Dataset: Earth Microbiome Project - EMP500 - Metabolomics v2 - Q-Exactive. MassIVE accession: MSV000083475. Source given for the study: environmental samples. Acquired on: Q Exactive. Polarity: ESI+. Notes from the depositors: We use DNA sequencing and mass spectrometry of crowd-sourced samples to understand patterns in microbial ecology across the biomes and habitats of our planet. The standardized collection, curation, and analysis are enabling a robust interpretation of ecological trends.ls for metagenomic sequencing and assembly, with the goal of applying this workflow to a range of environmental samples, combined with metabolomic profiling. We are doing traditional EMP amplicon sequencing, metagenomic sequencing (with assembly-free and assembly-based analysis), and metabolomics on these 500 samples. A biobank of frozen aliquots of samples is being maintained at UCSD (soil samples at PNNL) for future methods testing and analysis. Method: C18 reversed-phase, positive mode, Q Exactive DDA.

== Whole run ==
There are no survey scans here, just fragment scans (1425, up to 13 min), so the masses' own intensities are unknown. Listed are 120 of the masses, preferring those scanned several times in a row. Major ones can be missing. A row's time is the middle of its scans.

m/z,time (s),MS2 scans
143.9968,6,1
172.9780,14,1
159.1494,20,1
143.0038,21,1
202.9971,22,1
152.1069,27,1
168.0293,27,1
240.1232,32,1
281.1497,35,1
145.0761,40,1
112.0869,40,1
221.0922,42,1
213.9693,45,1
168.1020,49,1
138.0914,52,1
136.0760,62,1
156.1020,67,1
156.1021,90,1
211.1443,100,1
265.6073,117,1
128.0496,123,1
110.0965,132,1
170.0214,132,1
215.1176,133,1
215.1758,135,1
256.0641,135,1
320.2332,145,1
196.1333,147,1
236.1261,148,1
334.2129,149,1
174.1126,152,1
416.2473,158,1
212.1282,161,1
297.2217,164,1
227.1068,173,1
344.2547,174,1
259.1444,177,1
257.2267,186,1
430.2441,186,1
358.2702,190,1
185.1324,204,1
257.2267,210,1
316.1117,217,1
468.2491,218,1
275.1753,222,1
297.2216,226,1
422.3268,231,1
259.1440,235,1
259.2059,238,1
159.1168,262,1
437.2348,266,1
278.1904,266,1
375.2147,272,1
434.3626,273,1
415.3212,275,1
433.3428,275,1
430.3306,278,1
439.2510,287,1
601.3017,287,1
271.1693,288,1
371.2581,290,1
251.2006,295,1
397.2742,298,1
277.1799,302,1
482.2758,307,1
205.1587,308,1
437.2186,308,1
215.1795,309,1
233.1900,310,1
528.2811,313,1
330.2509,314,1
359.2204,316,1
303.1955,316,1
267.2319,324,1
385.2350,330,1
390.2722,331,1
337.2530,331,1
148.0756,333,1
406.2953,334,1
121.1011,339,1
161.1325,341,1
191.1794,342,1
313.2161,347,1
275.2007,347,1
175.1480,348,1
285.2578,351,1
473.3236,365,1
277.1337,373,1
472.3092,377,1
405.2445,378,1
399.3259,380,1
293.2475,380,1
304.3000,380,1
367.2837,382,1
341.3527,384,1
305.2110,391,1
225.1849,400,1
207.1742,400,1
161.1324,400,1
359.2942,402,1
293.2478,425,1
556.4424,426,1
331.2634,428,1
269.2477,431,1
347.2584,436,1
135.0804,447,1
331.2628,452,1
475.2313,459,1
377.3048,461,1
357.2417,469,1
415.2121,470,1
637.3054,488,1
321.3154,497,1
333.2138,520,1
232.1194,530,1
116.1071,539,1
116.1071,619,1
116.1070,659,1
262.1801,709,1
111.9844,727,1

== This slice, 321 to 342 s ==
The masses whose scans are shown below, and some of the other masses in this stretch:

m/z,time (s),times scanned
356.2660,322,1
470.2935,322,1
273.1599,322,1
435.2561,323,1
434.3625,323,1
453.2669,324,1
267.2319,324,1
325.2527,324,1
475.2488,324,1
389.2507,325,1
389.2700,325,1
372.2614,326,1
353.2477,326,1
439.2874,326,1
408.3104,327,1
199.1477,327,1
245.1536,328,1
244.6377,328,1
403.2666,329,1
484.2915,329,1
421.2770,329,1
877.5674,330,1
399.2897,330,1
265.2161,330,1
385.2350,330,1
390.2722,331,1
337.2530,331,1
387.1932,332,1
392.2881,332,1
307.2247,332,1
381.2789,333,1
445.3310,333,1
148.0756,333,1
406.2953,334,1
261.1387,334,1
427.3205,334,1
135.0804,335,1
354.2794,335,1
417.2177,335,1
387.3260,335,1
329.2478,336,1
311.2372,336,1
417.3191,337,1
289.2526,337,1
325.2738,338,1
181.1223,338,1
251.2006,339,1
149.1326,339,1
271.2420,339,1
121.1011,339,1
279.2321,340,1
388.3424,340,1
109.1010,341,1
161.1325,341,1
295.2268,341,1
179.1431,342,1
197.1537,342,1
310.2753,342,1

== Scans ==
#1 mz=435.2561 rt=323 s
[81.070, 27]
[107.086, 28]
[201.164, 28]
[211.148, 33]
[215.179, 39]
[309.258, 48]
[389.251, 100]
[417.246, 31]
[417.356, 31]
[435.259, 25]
Mass differences fit H2O to 417.246, CH2O2 to 389.251. Ranked ion formulas (unconfirmed): C25H39O4S+, score 0.73. Under C25H39O4S+: peaks explained: 417.246 C25H37O3S+, 389.251 C24H37O2S+, 309.258 C23H33+, 215.179 C16H23+, 211.148 C16H19+, 201.164 C15H21+, 107.086 C8H11+, 81.070 C6H9+. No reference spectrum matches.

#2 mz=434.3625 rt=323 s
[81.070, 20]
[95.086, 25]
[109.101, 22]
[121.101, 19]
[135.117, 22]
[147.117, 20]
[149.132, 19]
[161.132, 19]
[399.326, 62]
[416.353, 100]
The ion is C27H48NO3+. Class: Steroids and steroid derivatives.
Assigned peaks: 416.353: C27H46NO2+; 399.326: C27H43O2+; 161.132: C12H17+; 149.132: C11H17+; 109.101: C8H13+; 95.086: C7H11+; 81.070: C6H9+

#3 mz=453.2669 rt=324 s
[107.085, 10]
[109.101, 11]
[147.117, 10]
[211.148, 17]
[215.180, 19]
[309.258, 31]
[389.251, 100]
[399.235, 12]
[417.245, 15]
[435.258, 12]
Tentative composition C25H41O5S+.
Assigned peaks: 435.258: C25H39O4S+; 417.245: C25H37O3S+; 399.235: C25H35O2S+; 389.251: C24H37O2S+; 309.258: C23H33+; 215.180: C16H23+; 211.148: C16H19+; 109.101: C8H13+; 107.085: C8H11+

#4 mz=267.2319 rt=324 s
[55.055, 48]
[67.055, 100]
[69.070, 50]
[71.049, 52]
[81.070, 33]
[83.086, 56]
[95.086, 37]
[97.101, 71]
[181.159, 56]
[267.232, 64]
Likely formula C17H30O2 ([M+H]+, ion C17H31O2+).
Assigned peaks: 267.232: precursor; 181.159: C12H21O+; 97.101: C7H13+; 95.086: C7H11+; 83.086: C6H11+; 81.070: C6H9+; 71.049: C4H7O+; 69.070: C5H9+; 67.055: C5H7+; 55.055: C4H7+

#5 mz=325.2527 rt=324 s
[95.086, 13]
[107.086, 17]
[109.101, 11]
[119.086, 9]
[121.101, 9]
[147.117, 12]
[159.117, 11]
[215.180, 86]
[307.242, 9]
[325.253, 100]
The ion is C23H33O+.
Assigned peaks: 325.253: precursor; 307.242: C23H31+; 215.180: C16H23+; 159.117: C12H15+; 119.086: C9H11+; 109.101: C8H13+; 107.086: C8H11+; 95.086: C7H11+

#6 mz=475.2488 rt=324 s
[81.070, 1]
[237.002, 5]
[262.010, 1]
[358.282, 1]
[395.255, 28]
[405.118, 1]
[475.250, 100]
Tentative composition C25H40NaO5S+. This ion alone may not settle the call.
Assigned peaks: 475.250: precursor; 395.255: C24H36NaO3+

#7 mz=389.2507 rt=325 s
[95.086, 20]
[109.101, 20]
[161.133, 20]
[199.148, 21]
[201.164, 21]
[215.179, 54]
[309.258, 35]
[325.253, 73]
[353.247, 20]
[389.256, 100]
Low-mass fragments fit 161.133 C12H17+, 109.101 C8H13+, 95.086 C7H11+. Ranked ion formulas (unconfirmed): C24H37O2S+, score 0.30. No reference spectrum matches.

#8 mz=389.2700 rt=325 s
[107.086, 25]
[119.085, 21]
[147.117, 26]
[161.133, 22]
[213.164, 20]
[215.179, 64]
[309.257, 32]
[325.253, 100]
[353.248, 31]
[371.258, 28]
[M+H]+ of C24H36O4; a weak lead is 3,12-Diketocholanic acid, CC(CCC(=O)O)C1CCC2C3CCC4CC(=O)CCC4(C)C3CC(=O)C12C or something close to it. Class: Steroids and steroid derivatives.
Assigned peaks: 371.258: C24H35O3+; 353.248: C24H33O2+; 325.253: C23H33O+; 309.257: C23H33+; 215.179: C16H23+; 213.164: C16H21+; 161.133: C12H17+; 119.085: C9H11+; 107.086: C8H11+
Possible structures for C24H36O4 [M+H]+ (probability): 3,12-Diketocholanic acid, CC(CCC(=O)O)C1CCC2C3CCC4CC(=O)CCC4(C)C3CC(=O)C12C 0.40; 7,12-Dioxo-5beta-cholan-24-oic acid, CC(CCC(=O)O)C1CCC2C3C(=O)CC4CCCCC4(C)C3CC(=O)C12C 0.04; something else 0.56

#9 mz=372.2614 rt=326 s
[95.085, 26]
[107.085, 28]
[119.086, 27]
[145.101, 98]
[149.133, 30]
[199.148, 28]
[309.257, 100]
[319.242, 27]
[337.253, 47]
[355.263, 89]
Tentative composition C24H35O3+. What was isolated is the M+1 isotope of that ion.

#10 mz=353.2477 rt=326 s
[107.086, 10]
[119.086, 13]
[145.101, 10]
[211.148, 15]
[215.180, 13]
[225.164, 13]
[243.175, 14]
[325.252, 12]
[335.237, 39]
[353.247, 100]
Comes out with scan 8, and together they fit one molecule, C24H36O4, as [M+H]+ there and [M+H-2H2O]+ here. So this ion is probably C24H33O2+.
Assigned peaks: 353.247: precursor; 335.237: C24H31O+; 243.175: C17H23O+; 225.164: C17H21+; 215.180: C16H23+; 211.148: C16H19+; 119.086: C9H11+; 107.086: C8H11+

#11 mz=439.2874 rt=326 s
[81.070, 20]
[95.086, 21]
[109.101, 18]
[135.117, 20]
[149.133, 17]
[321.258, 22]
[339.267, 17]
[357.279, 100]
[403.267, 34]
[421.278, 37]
Tentative composition C25H43O4S+.
Assigned peaks: 421.278: C25H41O3S+; 403.267: C25H39O2S+; 357.279: C24H37O2+; 339.267: C24H35O+; 321.258: C24H33+; 149.133: C11H17+; 109.101: C8H13+; 95.086: C7H11+; 81.070: C6H9+

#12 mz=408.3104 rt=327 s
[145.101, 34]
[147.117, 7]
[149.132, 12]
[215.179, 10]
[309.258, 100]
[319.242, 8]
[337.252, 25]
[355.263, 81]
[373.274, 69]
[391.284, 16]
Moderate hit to 12-Ketolithocholic acid, CC(CCC(=O)O)C1CCC2C3CCC4CC(O)CCC4(C)C3CC(=O)C12C; C24H38O4 as [M+NH4]+. The formula is firmer than the structure. Compound class: Lipids and lipid-like molecules / Steroids and steroid derivatives.
Assigned peaks: 391.284: C24H39O4+; 373.274: C24H37O3+; 355.263: C24H35O2+; 337.252: C24H33O+; 309.258: C23H33+; 215.179: C16H23+; 149.132: C11H17+

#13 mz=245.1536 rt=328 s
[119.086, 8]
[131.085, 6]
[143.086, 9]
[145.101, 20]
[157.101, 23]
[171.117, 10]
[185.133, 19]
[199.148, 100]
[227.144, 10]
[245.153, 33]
Likely formula C16H20O2 ([M+H]+, ion C16H21O2+).
Assigned peaks: 245.153: precursor; 227.144: C16H19O+; 199.148: C15H19+; 185.133: C14H17+; 171.117: C13H15+; 157.101: C12H13+; 143.086: C11H11+; 131.085: C10H11+; 119.086: C9H11+
Possible structures for C16H20O2 [M+H]+ (probability): Fenestrel, CCC1C(c2ccccc2)=CCC(C(=O)O)C1C 0.21; something else 0.79

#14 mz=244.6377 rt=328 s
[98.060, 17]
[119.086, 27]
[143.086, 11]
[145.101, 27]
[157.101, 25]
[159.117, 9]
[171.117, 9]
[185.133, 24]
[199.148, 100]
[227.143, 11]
No formula scored well. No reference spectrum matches.

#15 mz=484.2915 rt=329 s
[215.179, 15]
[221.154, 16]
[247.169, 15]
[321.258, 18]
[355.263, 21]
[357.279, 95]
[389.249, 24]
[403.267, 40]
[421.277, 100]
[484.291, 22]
Ranked ion formulas (unconfirmed): C26H46NO3S2+, score 0.22. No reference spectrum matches.

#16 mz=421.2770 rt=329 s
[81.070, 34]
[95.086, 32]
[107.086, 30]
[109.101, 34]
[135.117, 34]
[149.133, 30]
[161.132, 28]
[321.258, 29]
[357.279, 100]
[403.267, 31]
Mass differences fit H2O to 403.267. Ranked ion formulas (unconfirmed): C25H41O3S+, score 0.71. Under C25H41O3S+: fragments: 403.267 C25H39O2S+, 357.279 C24H37O2+, 321.258 C24H33+, 161.132 C12H17+, 149.133 C11H17+, 109.101 C8H13+, 107.086 C8H11+, 95.086 C7H11+, 81.070 C6H9+. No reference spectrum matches.

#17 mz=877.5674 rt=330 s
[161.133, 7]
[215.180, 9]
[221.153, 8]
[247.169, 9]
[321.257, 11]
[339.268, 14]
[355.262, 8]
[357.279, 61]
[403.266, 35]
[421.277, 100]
Low-mass fragments fit 161.133 C12H17+. No formula scored well. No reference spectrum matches.

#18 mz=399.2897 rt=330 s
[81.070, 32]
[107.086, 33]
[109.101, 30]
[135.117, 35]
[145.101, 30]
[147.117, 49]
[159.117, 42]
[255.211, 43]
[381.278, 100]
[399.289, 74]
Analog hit: Lithocholic acid | CC(CCC(=O)O)C1CCC2C3CCC4CC(O)CCC4(C)C3CCC12C | [M+H-2H2O]+ | delta +58.0055 | +C2H2O2. Ion formula C26H39O3+. The scaffold is a hypothesis.
Assigned peaks: 399.289: precursor; 381.278: C26H37O2+; 255.211: C19H27+; 159.117: C12H15+; 109.101: C8H13+; 107.086: C8H11+; 81.070: C6H9+

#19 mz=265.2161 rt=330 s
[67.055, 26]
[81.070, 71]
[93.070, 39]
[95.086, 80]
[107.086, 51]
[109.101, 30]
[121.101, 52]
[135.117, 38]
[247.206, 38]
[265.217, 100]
The ion is C17H29O2+. Class: Fatty Acyls.
Assigned peaks: 265.217: precursor; 247.206: C17H27O+; 109.101: C8H13+; 107.086: C8H11+; 95.086: C7H11+; 93.070: C7H9+; 81.070: C6H9+; 67.055: C5H7+

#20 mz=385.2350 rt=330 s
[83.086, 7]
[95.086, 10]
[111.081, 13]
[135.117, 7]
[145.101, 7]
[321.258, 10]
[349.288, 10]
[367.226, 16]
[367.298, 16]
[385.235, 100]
The ion is C22H34NaO4+. This ion alone may not settle the call.
Assigned peaks: 385.235: precursor; 367.226: C22H32NaO3+; 111.081: C7H11O+; 95.086: C7H11+; 83.086: C6H11+

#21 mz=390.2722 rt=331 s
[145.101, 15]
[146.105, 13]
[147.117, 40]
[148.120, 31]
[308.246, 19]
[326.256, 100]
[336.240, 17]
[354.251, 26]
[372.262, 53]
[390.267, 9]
The ion is C24H37O4+. What was isolated is the M+1 isotope of that ion.

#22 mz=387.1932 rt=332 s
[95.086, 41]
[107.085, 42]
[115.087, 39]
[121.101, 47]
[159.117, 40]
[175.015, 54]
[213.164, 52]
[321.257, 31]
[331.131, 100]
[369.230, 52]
Mass differences fit C4H8 to 331.131. Low-mass fragments fit 159.117 C12H15+, 115.087 C5H11N2O+, 107.085 C8H11+, 95.086 C7H11+. No formula scored well. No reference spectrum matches.

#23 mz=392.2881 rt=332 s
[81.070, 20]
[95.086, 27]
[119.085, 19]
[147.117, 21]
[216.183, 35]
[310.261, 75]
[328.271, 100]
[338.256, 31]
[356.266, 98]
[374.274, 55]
Mass differences fit 3 H2O to 338.256, CH2O2 + H2O to 328.271. Low-mass fragments fit 119.085 C9H11+, 95.086 C7H11+, 81.070 C6H9+. No formula scored well. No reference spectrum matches.

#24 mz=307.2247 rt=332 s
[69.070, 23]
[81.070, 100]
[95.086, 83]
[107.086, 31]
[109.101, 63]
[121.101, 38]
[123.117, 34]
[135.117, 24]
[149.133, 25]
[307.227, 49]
Tentative composition C17H32NaO3+. This ion alone may not settle the call.
Assigned peaks: 307.227: precursor; 149.133: C11H17+; 123.117: C9H15+; 109.101: C8H13+; 107.086: C8H11+; 95.086: C7H11+; 81.070: C6H9+; 69.070: C5H9+

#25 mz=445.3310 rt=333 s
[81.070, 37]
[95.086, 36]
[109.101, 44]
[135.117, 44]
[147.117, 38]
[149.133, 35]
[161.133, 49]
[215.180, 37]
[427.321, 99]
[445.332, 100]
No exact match. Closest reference: ChenoDeoxyCholic acid, CC(CCC(=O)O)C1CCC2C3C(O)CC4CC(O)CCC4(C)C3CCC12C ([M+H-H2O]+ 375.2894), shifted by +70.0419 (+C4H6O). That gives C28H45O4+. Treat the relationship as a lead only.
Assigned peaks: 445.332: precursor; 427.321: C28H43O3+; 215.180: C16H23+; 161.133: C12H17+; 149.133: C11H17+; 109.101: C8H13+; 95.086: C7H11+; 81.070: C6H9+

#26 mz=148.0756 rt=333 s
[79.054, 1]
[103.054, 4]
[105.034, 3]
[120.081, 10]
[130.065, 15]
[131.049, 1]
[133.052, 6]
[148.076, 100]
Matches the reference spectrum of 3-methyl-2-oxindole. Formula C9H9NO, ion [M+H]+, structure CC1C(O)=Nc2ccccc21. Ambiguous: Cc1c(O)[nH]c2ccccc12 fits too. Class: Organoheterocyclic compounds / Indoles and derivatives.
Assigned peaks: 148.076: precursor; 133.052: C8H7NO+•; 131.049: C9H7O+; 130.065: C9H8N+; 120.081: C8H10N+; 105.034: C7H5O+; 103.054: C8H7+; 79.054: C6H7+

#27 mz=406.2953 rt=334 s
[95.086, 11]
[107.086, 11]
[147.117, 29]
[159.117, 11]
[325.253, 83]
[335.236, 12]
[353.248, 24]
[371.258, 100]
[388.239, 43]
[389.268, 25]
Likely 3,12-Diketocholanic acid, CC(CCC(=O)O)C1CCC2C3CCC4CC(=O)CCC4(C)C3CC(=O)C12C (C24H36O4, [M+NH4]+). Class: Steroids and steroid derivatives.
Assigned peaks: 389.268: C24H37O4+; 371.258: C24H35O3+; 353.248: C24H33O2+; 335.236: C24H31O+; 325.253: C23H33O+; 159.117: C12H15+; 107.086: C8H11+; 95.086: C7H11+
Possible structures for C24H36O4 [M+NH4]+ (probability): 3,12-Diketocholanic acid, CC(CCC(=O)O)C1CCC2C3CCC4CC(=O)CCC4(C)C3CC(=O)C12C 0.70; 3,7-Diketocholanic acid, CC(CCC(=O)O)C1CCC2C3C(=O)CC4CC(=O)CCC4(C)C3CCC12C 0.05; something else 0.25

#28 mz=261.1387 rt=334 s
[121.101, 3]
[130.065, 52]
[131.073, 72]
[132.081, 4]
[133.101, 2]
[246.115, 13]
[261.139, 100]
The ion is C18H17N2+. Class: Indoles and derivatives.
Assigned peaks: 261.139: precursor; 246.115: C17H14N2+•; 132.081: C9H10N+; 131.073: C9H9N+•; 130.065: C9H8N+

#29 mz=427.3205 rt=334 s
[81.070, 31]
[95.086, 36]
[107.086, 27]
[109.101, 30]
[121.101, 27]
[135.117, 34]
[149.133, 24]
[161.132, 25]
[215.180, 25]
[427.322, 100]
Level 3: related to the [M+H-H2O]+ ion of 24-oxocholesterol (LMST01010133), CC(C)C(=O)CCC(C)C1CCC2C3CC=C4CC(O)CCC4(C)C3CCC12C, with +CO2 (+43.9898 Da). That gives C28H43O3+. Probably a carboxyl group added; the site is not known. Treat the relationship as a lead only.
Assigned peaks: 427.322: precursor; 215.180: C16H23+; 161.132: C12H17+; 149.133: C11H17+; 109.101: C8H13+; 107.086: C8H11+; 95.086: C7H11+; 81.070: C6H9+

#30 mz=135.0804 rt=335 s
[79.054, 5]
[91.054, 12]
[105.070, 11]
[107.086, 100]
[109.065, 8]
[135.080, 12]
Likely formula C9H10O ([M+H]+, ion C9H11O+). Class: Benzene and substituted derivatives.
Assigned peaks: 135.080: precursor; 109.065: C7H9O+; 107.086: C8H11+; 105.070: C8H9+; 91.054: C7H7+; 79.054: C6H7+
Possible structures for C9H10O [M+H]+ (probability): 3,4-Dimethylbenzaldehyde, Cc1ccc(C=O)cc1C 0.15; 2,4-Dimethylbenzaldehyde, Cc1ccc(C=O)c(C)c1 0.07; 3,5-Dimethylbenzaldehyde, Cc1cc(C)cc(C=O)c1 0.04; something else 0.74

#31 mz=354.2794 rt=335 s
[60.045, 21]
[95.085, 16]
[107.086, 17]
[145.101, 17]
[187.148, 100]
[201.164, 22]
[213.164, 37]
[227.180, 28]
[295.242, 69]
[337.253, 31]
Tentative composition C24H36NO+.
Assigned peaks: 337.253: C24H33O+; 295.242: C22H31+; 227.180: C17H23+; 213.164: C16H21+; 201.164: C15H21+; 187.148: C14H19+; 107.086: C8H11+; 95.085: C7H11+; 60.045: C2H6NO+

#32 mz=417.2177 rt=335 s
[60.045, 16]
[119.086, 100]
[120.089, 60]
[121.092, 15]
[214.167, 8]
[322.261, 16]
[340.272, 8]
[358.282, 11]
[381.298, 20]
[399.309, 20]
Low-mass fragments fit 119.086 C9H11+, 60.045 C2H6NO+. Ranked ion formulas (unconfirmed): C26H29N2O3+, score 0.31. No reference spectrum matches.

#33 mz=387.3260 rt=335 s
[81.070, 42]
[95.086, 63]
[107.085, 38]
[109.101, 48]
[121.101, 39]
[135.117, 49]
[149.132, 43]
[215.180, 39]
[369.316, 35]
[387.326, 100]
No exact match. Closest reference: 24(S)-hydroxycholesterol, CC(C)C(O)CCC(C)C1CCC2C3CC=C4CC(O)CCC4(C)C3CCC12C ([M+H-H2O]+ 385.3465), shifted by +1.9793 (+O -CH2). Ion formula C26H43O2+. The scaffold is a hypothesis.
Assigned peaks: 387.326: precursor; 369.316: C26H41O+; 215.180: C16H23+; 149.132: C11H17+; 109.101: C8H13+; 107.085: C8H11+; 95.086: C7H11+; 81.070: C6H9+

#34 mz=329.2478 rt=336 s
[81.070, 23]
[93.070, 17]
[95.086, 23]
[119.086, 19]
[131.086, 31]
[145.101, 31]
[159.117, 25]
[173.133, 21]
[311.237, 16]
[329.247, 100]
The ion is C22H33O2+.
Assigned peaks: 329.247: precursor; 311.237: C22H31O+; 173.133: C13H17+; 159.117: C12H15+; 131.086: C10H11+; 119.086: C9H11+; 95.086: C7H11+; 93.070: C7H9+; 81.070: C6H9+

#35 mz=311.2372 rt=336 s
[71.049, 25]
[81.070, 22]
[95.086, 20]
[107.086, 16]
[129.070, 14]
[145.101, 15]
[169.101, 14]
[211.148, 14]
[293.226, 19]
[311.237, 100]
The ion is C22H31O+.
Assigned peaks: 311.237: precursor; 293.226: C22H29+; 211.148: C16H19+; 169.101: C13H13+; 129.070: C10H9+; 107.086: C8H11+; 95.086: C7H11+; 81.070: C6H9+; 71.049: C4H7O+

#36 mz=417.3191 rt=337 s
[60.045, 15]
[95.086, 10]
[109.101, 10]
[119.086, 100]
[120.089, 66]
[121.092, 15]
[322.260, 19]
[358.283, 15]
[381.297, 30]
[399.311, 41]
Mass differences fit 2 H2O to 381.297. Low-mass fragments fit 119.086 C9H11+, 109.101 C8H13+, 95.086 C7H11+, 60.045 C2H6NO+. No formula scored well. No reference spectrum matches.

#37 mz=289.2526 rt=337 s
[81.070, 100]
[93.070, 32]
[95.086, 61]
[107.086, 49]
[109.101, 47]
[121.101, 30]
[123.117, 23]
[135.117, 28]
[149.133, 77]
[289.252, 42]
The ion is C20H33O+.
Assigned peaks: 289.252: precursor; 149.133: C11H17+; 123.117: C9H15+; 109.101: C8H13+; 107.086: C8H11+; 95.086: C7H11+; 93.070: C7H9+; 81.070: C6H9+

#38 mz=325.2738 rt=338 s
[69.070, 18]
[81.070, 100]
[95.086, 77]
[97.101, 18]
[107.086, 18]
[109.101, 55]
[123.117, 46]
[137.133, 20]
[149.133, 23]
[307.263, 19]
Level 3: related to FA 20:2, with +O (+15.9949 Da). That gives C20H36O3 ([M+H]+). Reads as an extra oxygen (hydroxylated or oxidized form). The scaffold is a hypothesis.
Assigned peaks: 307.263: C20H35O2+; 149.133: C11H17+; 137.133: C10H17+; 123.117: C9H15+; 109.101: C8H13+; 107.086: C8H11+; 97.101: C7H13+; 95.086: C7H11+; 81.070: C6H9+

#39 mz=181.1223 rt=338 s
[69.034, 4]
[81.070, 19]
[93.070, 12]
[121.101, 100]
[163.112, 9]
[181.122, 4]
The ion is C11H17O2+.
Assigned peaks: 181.122: precursor; 163.112: C11H15O+; 93.070: C7H9+; 81.070: C6H9+

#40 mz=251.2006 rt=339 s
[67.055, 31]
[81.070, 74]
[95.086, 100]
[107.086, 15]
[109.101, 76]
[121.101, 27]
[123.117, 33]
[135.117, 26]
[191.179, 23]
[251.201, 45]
The ion is C16H27O2+.
Assigned peaks: 251.201: precursor; 191.179: C14H23+; 123.117: C9H15+; 109.101: C8H13+; 107.086: C8H11+; 95.086: C7H11+; 81.070: C6H9+; 67.055: C5H7+

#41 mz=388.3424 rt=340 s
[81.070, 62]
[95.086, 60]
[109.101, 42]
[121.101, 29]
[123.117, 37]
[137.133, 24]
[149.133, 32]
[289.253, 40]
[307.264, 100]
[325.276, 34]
Ranked ion formulas (unconfirmed): C22H46NO4+, score 0.88. Under C22H46NO4+: assigned product ions: 307.264 C20H35O2+, 289.253 C20H33O+, 149.133 C11H17+, 137.133 C10H17+, 123.117 C9H15+, 109.101 C8H13+, 95.086 C7H11+, 81.070 C6H9+. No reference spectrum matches. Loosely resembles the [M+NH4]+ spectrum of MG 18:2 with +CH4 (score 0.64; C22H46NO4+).

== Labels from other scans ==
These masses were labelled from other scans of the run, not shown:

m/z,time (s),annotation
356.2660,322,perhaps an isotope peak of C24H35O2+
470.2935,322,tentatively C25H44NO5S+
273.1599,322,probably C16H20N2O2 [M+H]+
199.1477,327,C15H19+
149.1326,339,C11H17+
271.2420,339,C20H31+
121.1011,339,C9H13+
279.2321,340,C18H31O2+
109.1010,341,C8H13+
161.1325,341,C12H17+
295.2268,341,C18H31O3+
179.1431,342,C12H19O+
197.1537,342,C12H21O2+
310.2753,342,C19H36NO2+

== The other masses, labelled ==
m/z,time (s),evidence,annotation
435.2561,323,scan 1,no label
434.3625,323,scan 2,C27H48NO3+
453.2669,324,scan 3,tentatively C25H41O5S+
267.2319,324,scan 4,probably C17H30O2 [M+H]+
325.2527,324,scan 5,C23H33O+
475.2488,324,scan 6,tentatively C25H40NaO5S+
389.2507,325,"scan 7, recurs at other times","no label (perhaps background, or a peak's tail)"
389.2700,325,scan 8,"tentatively 3,12-Diketocholanic acid or an isomer, C24H36O4 [M+H]+"
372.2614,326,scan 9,perhaps an isotope peak of C24H35O3+
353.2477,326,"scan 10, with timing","probably [M+H-2H2O]+ of the molecule that gives 389.2700 (tentatively 3,12-Diketocholanic acid or an isomer)"
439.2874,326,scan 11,tentatively C25H43O4S+
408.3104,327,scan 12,"tentatively 12-Ketolithocholic acid or an isomer, C24H38O4 [M+NH4]+"
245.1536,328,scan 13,probably C16H20O2 [M+H]+
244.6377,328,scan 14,no label
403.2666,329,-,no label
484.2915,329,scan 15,no label
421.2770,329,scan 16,no label
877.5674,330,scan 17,no label
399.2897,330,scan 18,C26H39O3+
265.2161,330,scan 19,C17H29O2+
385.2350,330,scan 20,probably C22H34NaO4+
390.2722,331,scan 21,perhaps an isotope peak of C24H37O4+
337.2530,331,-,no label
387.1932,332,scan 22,no label
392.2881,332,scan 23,no label
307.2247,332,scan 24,tentatively C17H32NaO3+
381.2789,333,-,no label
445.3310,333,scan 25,C28H45O4+
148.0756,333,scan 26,"putatively 3-methyl-2-oxindole or an isomer, C9H9NO [M+H]+"
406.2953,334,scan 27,"likely 3,12-Diketocholanic acid, C24H36O4 [M+NH4]+"
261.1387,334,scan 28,C18H17N2+
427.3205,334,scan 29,C28H43O3+
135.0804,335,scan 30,probably C9H10O [M+H]+
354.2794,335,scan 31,tentatively C24H36NO+
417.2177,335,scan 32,no label
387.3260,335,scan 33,C26H43O2+
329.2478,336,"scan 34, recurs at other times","C22H33O2+ (perhaps background, or a peak's tail)"
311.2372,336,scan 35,C22H31O+
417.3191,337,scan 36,no label
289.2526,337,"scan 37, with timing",probably [M+H-2H2O]+ of the molecule that gives 325.2738 (C20H36O3)
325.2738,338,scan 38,probably C20H36O3 [M+H]+
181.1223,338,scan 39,C11H17O2+
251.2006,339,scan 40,C16H27O2+
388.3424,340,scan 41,no label

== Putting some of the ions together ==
- At 325 s, 2 masses probably come from one molecule, tentatively 3,12-Diketocholanic acid or an isomer (C24H36O4): 389.2700 [M+H]+ and 353.2477 [M+H-2H2O]+.
- At 338 s, 2 masses probably come from one molecule, C20H36O3: 325.2738 [M+H]+ and 289.2526 [M+H-2H2O]+.